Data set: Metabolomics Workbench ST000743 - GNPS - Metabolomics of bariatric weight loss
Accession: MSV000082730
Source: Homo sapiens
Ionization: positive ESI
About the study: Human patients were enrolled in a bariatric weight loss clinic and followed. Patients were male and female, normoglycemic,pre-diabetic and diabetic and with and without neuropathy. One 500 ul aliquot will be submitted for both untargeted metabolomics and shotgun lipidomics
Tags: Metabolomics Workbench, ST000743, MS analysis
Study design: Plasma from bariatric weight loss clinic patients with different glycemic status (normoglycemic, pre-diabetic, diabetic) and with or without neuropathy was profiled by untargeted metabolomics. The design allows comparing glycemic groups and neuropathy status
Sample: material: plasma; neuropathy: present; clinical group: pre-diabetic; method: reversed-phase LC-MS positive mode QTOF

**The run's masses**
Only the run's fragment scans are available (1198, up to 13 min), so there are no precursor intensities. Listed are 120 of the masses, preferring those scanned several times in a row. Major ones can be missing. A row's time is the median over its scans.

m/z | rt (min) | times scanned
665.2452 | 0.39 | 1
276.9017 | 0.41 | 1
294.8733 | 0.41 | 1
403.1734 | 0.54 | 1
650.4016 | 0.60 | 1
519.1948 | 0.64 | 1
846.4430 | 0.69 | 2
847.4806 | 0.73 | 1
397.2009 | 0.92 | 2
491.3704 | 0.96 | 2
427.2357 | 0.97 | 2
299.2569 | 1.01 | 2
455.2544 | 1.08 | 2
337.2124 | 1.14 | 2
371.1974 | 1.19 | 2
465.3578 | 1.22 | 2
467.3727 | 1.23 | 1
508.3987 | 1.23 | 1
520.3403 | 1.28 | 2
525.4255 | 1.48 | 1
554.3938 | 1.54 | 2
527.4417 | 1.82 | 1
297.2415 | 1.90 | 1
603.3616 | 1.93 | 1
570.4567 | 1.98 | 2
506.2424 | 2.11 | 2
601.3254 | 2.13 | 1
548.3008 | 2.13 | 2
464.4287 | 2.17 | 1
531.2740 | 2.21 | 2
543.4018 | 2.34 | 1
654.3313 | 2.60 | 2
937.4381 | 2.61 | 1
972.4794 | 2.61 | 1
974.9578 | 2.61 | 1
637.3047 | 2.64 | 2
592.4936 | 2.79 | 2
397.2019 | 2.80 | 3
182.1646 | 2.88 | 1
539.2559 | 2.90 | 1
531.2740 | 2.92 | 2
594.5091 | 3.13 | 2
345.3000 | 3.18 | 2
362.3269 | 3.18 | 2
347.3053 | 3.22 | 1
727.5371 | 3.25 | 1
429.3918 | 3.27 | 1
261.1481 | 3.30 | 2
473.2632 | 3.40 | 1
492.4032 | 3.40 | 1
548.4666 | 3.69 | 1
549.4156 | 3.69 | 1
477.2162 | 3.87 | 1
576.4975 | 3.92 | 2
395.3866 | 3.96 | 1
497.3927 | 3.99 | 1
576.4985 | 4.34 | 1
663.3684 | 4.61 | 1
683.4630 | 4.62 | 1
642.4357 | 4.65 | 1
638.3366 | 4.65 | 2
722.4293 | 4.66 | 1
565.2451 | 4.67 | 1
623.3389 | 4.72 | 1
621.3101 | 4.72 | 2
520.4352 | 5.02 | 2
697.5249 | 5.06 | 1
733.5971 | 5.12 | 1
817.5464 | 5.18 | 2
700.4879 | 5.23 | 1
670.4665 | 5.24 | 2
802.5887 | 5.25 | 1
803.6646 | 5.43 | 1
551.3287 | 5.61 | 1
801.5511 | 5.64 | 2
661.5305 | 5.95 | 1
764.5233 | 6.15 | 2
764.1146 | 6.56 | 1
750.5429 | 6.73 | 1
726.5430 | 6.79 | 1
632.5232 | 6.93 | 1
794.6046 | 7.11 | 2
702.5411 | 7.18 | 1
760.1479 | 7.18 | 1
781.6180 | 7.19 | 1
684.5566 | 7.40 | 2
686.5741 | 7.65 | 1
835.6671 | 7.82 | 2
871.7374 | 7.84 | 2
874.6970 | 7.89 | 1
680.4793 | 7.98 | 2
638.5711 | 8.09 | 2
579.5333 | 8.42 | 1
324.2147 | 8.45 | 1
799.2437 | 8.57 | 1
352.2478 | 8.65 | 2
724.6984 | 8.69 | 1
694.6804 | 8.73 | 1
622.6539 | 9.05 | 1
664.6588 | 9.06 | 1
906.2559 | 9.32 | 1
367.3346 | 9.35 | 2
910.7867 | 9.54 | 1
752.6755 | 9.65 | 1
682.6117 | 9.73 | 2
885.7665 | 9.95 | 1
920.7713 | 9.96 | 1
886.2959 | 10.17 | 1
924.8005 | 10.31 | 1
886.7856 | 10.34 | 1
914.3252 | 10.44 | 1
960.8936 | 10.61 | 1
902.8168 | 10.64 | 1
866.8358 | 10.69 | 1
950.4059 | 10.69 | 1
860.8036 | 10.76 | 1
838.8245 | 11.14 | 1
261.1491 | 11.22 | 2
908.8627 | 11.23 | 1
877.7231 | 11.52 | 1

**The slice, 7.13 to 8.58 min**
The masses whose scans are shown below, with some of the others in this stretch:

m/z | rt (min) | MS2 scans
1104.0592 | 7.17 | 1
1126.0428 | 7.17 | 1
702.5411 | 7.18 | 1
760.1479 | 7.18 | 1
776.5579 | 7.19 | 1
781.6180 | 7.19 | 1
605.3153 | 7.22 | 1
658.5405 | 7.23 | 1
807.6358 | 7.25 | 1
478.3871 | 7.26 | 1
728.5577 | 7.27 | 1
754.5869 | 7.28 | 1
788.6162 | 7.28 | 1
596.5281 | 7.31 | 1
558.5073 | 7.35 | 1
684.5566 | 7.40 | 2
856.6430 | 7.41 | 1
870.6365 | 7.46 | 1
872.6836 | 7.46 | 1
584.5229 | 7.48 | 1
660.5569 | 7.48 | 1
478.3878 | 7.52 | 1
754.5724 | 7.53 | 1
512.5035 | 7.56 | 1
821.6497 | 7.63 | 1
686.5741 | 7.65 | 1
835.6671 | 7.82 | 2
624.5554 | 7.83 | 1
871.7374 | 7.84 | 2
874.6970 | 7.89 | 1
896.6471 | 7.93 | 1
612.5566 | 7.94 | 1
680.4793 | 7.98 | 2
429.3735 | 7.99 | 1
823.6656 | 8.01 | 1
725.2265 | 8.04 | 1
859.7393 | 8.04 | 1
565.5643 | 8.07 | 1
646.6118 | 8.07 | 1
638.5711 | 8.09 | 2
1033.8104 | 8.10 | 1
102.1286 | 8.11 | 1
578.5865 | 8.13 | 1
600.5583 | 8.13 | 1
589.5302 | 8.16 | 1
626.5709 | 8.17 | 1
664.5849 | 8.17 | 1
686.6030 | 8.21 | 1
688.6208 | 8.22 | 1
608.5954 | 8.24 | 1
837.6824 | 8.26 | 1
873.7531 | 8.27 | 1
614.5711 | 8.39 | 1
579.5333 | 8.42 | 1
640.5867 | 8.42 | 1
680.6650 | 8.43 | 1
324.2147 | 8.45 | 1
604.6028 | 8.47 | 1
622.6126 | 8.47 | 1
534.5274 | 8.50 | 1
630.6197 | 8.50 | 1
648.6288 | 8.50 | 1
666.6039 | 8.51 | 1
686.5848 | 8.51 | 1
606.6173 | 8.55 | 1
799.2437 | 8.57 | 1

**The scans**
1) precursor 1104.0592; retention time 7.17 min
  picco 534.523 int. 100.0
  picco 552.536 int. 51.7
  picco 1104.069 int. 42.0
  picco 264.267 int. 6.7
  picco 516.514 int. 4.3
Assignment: Best ion formula, uncertain: C70H139N2O6+. Much of the strong signal is not assigned to this ion.

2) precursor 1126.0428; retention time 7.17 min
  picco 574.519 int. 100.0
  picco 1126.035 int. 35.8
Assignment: Best ion formula, uncertain: C70H138N2NaO6+. This ion alone may not settle the call. Much of the strong signal is not assigned to this ion.

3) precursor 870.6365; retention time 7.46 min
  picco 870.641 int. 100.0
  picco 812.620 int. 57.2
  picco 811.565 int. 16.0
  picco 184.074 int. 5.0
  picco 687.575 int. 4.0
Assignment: Best ion formula, uncertain: C50H90NNaO7P+.

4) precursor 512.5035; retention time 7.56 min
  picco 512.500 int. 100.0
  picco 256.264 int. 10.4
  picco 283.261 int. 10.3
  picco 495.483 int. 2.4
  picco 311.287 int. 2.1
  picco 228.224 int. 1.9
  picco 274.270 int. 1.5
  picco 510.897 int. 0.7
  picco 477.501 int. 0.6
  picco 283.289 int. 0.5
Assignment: Best ion formula, uncertain: C32H66NO3+. This spectrum alone may not be enough to confirm it.

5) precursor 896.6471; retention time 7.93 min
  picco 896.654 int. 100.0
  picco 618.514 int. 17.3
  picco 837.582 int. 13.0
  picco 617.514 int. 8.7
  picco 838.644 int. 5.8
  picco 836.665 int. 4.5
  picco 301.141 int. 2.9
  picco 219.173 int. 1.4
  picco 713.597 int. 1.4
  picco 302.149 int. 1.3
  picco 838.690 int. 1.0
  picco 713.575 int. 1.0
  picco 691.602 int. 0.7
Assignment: Likely formula C52H92NO7P ([M+Na]+, ion C52H92NNaO7P+).
Peak assignments: m/z 219.173 C13H24NaO+; m/z 302.149 C12H26NNaO4P+; m/z 896.654 C52H92NNaO7P+ precursor

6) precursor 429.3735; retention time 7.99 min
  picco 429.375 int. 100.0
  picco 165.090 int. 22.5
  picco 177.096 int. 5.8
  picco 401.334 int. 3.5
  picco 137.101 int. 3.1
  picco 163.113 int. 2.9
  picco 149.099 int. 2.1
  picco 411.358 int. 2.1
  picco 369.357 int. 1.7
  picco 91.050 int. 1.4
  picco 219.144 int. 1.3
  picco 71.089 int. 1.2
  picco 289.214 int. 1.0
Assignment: Ion formula C29H49O2+; adduct and structure open.

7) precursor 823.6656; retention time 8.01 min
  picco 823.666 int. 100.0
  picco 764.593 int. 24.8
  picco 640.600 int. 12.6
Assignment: Likely formula C46H93N2O6P ([M+Na]+, ion C46H93N2NaO6P+).
Peak assignments: m/z 764.593 C43H84NNaO6P+; m/z 823.666 C46H93N2NaO6P+ precursor

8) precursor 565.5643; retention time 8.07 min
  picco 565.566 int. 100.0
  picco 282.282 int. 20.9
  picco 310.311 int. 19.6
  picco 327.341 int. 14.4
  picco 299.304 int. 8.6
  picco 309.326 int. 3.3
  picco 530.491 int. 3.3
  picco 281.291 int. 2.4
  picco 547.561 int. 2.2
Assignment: Best ion formula, uncertain: C36H73N2O2+. This spectrum alone may not be enough to confirm it.

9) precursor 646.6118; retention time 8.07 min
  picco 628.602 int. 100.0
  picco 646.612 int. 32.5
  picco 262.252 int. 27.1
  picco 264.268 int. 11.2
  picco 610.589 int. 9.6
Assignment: Likely formula C42H79NO3 ([M+H]+, ion C42H80NO3+). Likely class: Sphingolipids.
Peak assignments: m/z 262.252 C18H32N+; m/z 264.268 C18H34N+; m/z 610.589 C42H76NO+; m/z 628.602 C42H78NO2+; m/z 646.612 C42H80NO3+ precursor

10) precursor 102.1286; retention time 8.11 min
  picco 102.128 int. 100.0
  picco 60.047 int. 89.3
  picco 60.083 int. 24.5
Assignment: Best ion formula, uncertain: C6H16N+.

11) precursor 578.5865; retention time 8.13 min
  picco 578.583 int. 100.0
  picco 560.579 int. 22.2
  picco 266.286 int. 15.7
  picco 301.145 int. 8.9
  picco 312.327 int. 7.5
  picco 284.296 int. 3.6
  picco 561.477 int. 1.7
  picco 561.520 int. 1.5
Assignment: Ion formula C38H76NO2+; adduct and structure open.
Peak assignments: m/z 284.296 C18H38NO+; m/z 312.327 C20H42NO+; m/z 560.579 C38H74NO+; m/z 578.583 C38H76NO2+ precursor

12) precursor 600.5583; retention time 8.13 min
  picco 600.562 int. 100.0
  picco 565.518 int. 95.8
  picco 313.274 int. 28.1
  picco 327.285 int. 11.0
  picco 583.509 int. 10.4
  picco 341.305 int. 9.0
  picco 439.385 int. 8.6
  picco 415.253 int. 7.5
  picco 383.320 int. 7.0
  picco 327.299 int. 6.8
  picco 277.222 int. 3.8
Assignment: Tentative formulas, best first: C36H74NO5+ 0.42.

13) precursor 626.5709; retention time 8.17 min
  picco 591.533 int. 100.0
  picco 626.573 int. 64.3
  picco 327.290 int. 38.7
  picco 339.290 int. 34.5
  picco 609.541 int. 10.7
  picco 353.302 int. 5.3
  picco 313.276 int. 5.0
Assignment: diacylglycerol; DG 17:0_18:1; C38H72O5; [M+NH4]+.
Peak assignments: m/z 327.290 C20H39O3+; m/z 339.290 C21H39O3+; m/z 591.533 C38H71O4+; m/z 626.573 C38H76NO5+ precursor

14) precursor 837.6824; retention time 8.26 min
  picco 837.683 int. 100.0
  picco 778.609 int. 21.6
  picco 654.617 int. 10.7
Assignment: [M+Na]+ of SM 42:1;O2, C47H95N2O6P.
Peak assignments: m/z 778.609 C44H86NNaO6P+; m/z 837.683 C47H95N2NaO6P+ precursor

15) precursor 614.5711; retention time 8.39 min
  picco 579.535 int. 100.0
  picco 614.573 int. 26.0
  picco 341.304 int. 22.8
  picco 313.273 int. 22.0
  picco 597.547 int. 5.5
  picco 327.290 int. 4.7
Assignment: Level 3: DG 16:0_18:0 | C37H72O5 | [M+NH4]+.
Peak assignments: m/z 313.273 C19H37O3+; m/z 327.290 C20H39O3+; m/z 341.304 C21H41O3+; m/z 579.535 C37H71O4+; m/z 597.547 C37H73O5+; m/z 614.573 C37H76NO5+ precursor

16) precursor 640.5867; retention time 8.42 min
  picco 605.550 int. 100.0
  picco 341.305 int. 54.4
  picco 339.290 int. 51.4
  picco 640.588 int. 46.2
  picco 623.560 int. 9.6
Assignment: diacylglycerol; DG 18:0_18:1; C39H74O5; [M+NH4]+.
Peak assignments: m/z 339.290 C21H39O3+; m/z 341.305 C21H41O3+; m/z 605.550 C39H73O4+; m/z 623.560 C39H75O5+; m/z 640.588 C39H78NO5+ precursor

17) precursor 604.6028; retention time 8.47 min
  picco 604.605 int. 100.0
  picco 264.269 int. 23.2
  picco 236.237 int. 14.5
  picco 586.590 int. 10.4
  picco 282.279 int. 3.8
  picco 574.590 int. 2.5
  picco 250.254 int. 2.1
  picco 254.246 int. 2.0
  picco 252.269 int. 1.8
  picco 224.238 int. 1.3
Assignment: Ion formula C40H78NO2+; adduct and structure open. Likely class: Sphingolipids.
Peak assignments: m/z 224.238 C15H30N+; m/z 236.237 C16H30N+; m/z 250.254 C17H32N+; m/z 252.269 C17H34N+; m/z 264.269 C18H34N+; m/z 282.279 C18H36NO+; m/z 574.590 C39H76NO+; m/z 586.590 C40H76NO+; m/z 604.605 C40H78NO2+ precursor

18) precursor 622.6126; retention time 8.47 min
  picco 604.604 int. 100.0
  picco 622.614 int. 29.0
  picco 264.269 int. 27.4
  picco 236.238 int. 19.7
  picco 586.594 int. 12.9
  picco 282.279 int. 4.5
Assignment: Tentatively the lipid Cer 40:1;O2 (C40H79NO3, [M+H]+).
Peak assignments: m/z 236.238 C16H30N+; m/z 264.269 C18H34N+; m/z 282.279 C18H36NO+; m/z 586.594 C40H76NO+; m/z 604.604 C40H78NO2+; m/z 622.614 C40H80NO3+ precursor

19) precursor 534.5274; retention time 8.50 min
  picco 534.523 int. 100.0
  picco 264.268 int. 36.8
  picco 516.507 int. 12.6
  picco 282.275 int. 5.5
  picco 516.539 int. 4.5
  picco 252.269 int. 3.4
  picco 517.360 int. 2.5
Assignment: Level 3: Cer 18:1;O2/17:0 | C35H69NO3 | [M+H-H2O]+. Double-bond positions are not determined.
Peak assignments: m/z 252.269 C17H34N+; m/z 264.268 C18H34N+; m/z 534.523 C35H68NO2+ precursor

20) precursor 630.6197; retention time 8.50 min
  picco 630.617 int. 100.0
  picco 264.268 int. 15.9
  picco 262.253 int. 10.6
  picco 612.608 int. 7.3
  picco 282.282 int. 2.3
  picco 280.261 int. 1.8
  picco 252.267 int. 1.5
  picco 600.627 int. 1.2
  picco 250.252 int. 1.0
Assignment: Ion formula C42H80NO2+; adduct and structure open. This ion alone may not settle the call.
Peak assignments: m/z 250.252 C17H32N+; m/z 262.253 C18H32N+; m/z 264.268 C18H34N+; m/z 612.608 C42H78NO+; m/z 630.617 C42H80NO2+ precursor

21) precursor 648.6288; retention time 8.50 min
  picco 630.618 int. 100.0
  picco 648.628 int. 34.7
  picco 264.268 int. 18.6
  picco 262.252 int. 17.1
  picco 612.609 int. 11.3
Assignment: Likely formula C42H81NO3 ([M+H]+, ion C42H82NO3+).
Peak assignments: m/z 262.252 C18H32N+; m/z 264.268 C18H34N+; m/z 612.609 C42H78NO+; m/z 630.618 C42H80NO2+; m/z 648.628 C42H82NO3+ precursor

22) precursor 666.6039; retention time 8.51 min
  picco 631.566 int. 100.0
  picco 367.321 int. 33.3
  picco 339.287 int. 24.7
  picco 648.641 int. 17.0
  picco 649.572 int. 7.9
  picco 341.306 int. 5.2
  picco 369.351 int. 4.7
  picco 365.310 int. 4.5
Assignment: DG 18:1_20:1, C41H76O5, [M+NH4]+; diacylglycerol by its class-specific fragments.
Peak assignments: m/z 339.287 C21H39O3+; m/z 341.306 C21H41O3+; m/z 367.321 C23H43O3+; m/z 631.566 C41H75O4+

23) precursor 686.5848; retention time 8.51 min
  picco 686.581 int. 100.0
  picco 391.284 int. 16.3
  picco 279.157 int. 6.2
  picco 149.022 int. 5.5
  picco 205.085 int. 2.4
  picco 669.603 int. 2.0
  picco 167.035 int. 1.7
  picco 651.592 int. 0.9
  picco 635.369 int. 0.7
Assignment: Elutes with scan 21, and the two masses fit one molecule, C42H81NO3, as [M+H]+ there and [M+K]+ here. [M+K]+ of Cer 42:2;O2, C42H81NO3. This ion alone may not settle the call.

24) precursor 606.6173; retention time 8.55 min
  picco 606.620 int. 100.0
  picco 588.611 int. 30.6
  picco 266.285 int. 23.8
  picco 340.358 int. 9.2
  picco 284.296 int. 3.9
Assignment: Ion formula C40H80NO2+; adduct and structure open.
Peak assignments: m/z 266.285 C18H36N+; m/z 284.296 C18H38NO+; m/z 340.358 C22H46NO+; m/z 588.611 C40H78NO+; m/z 606.620 C40H80NO2+ precursor
Ranked candidates for C40H79NO2 [M+H]+: N-[(E,2S,3R)-3-hydroxyoctadec-4-en-2-yl]docosanamide, CCCCCCCCCCCCCC=CC(O)C(C)NC(=O)CCCCCCCCCCCCCCCCCCCCC, p=0.43; CCCCCCCCCCCCCC=CC(O)CCNC(=O)CCCCCCCCCCCCCCCCCCCCC (in silico), p=0.03; CCCCCCCCCCCCCC=CCC(CO)NC(=O)CCCCCCCCCCCCCCCCCCCCC (in silico), p=0.03; none of these, p=0.51

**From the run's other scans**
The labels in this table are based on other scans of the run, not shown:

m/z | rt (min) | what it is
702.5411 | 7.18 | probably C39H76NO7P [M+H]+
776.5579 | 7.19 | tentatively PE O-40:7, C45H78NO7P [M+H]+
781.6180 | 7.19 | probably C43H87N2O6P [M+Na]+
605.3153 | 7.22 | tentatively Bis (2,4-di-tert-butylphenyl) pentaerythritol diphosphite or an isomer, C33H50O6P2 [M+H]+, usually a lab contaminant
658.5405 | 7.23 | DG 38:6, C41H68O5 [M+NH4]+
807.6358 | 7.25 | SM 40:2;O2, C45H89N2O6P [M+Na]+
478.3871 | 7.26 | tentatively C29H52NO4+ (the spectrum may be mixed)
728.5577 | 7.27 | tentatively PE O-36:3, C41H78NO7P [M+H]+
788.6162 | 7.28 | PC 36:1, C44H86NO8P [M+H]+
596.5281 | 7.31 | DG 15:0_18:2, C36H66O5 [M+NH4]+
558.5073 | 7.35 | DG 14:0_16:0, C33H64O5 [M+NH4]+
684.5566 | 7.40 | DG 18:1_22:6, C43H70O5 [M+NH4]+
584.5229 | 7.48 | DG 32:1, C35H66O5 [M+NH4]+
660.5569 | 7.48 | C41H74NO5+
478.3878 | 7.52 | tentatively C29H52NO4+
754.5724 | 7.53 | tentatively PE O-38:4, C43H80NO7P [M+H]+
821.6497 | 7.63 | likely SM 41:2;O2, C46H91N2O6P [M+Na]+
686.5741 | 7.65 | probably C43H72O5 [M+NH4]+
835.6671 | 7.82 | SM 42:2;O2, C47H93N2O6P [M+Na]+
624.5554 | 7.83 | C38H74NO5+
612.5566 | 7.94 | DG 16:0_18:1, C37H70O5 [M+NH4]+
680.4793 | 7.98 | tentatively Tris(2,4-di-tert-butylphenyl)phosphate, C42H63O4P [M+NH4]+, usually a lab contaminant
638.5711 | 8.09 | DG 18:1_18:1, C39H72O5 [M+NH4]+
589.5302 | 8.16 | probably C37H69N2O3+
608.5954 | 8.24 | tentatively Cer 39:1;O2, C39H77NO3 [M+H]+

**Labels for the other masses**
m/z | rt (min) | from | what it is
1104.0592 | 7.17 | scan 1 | tentatively C70H139N2O6+ (the spectrum may be mixed)
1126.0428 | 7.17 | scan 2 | tentatively C70H138N2NaO6+ (the spectrum may be mixed)
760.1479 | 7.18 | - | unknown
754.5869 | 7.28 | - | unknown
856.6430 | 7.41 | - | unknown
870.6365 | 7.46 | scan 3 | tentatively C50H90NNaO7P+
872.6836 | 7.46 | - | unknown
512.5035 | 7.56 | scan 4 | tentatively C32H66NO3+
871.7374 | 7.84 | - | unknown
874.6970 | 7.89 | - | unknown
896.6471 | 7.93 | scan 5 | probably C52H92NO7P [M+Na]+
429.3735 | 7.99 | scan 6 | probably C29H49O2+
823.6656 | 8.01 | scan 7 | probably C46H93N2O6P [M+Na]+
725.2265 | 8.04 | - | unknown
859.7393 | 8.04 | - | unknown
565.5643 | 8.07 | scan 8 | tentatively C36H73N2O2+
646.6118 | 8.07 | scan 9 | probably C42H79NO3 [M+H]+
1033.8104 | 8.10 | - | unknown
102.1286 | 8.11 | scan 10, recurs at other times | tentatively C6H16N+ (perhaps background, or a peak's tail)
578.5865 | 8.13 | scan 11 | C38H76NO2+
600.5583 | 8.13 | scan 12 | unknown
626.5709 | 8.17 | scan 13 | DG 17:0_18:1, C38H72O5 [M+NH4]+
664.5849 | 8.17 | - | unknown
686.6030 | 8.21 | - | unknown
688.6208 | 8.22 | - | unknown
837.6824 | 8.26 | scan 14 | SM 42:1;O2, C47H95N2O6P [M+Na]+
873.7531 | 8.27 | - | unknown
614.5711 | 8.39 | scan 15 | DG 16:0_18:0, C37H72O5 [M+NH4]+
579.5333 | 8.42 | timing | probably [M+H-H2O]+ of the molecule that gives 614.5711 (DG 16:0_18:0)
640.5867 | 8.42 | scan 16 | DG 18:0_18:1, C39H74O5 [M+NH4]+
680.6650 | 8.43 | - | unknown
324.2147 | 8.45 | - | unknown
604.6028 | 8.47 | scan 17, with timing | probably [M+H-H2O]+ of the molecule that gives 622.6126 (tentatively Cer 40:1;O2)
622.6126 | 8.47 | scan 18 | tentatively Cer 40:1;O2, C40H79NO3 [M+H]+
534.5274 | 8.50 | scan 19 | Cer 18:1;O2/17:0, C35H69NO3 [M+H-H2O]+
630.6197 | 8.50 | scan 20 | probably C42H80NO2+
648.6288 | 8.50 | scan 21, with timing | probably [M+H]+ of the molecule that gives 686.5848 (likely Cer 42:2;O2)
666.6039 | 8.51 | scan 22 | DG 18:1_20:1, C41H76O5 [M+NH4]+
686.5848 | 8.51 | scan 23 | likely Cer 42:2;O2, C42H81NO3 [M+K]+
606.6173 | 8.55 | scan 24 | C40H80NO2+
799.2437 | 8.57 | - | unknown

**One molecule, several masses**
- At 8.39 min, 2 masses probably come from one molecule, DG 16:0_18:0 (C37H72O5): 614.5711 [M+NH4]+ and 579.5333 [M+H-H2O]+.
- At 8.47 min, 2 masses probably come from one molecule, tentatively Cer 40:1;O2 (C40H79NO3): 622.6126 [M+H]+ and 604.6028 [M+H-H2O]+.
- At 8.51 min, 2 masses probably come from one molecule, likely Cer 42:2;O2 (C42H81NO3): 686.5848 [M+K]+ and 648.6288 [M+H]+.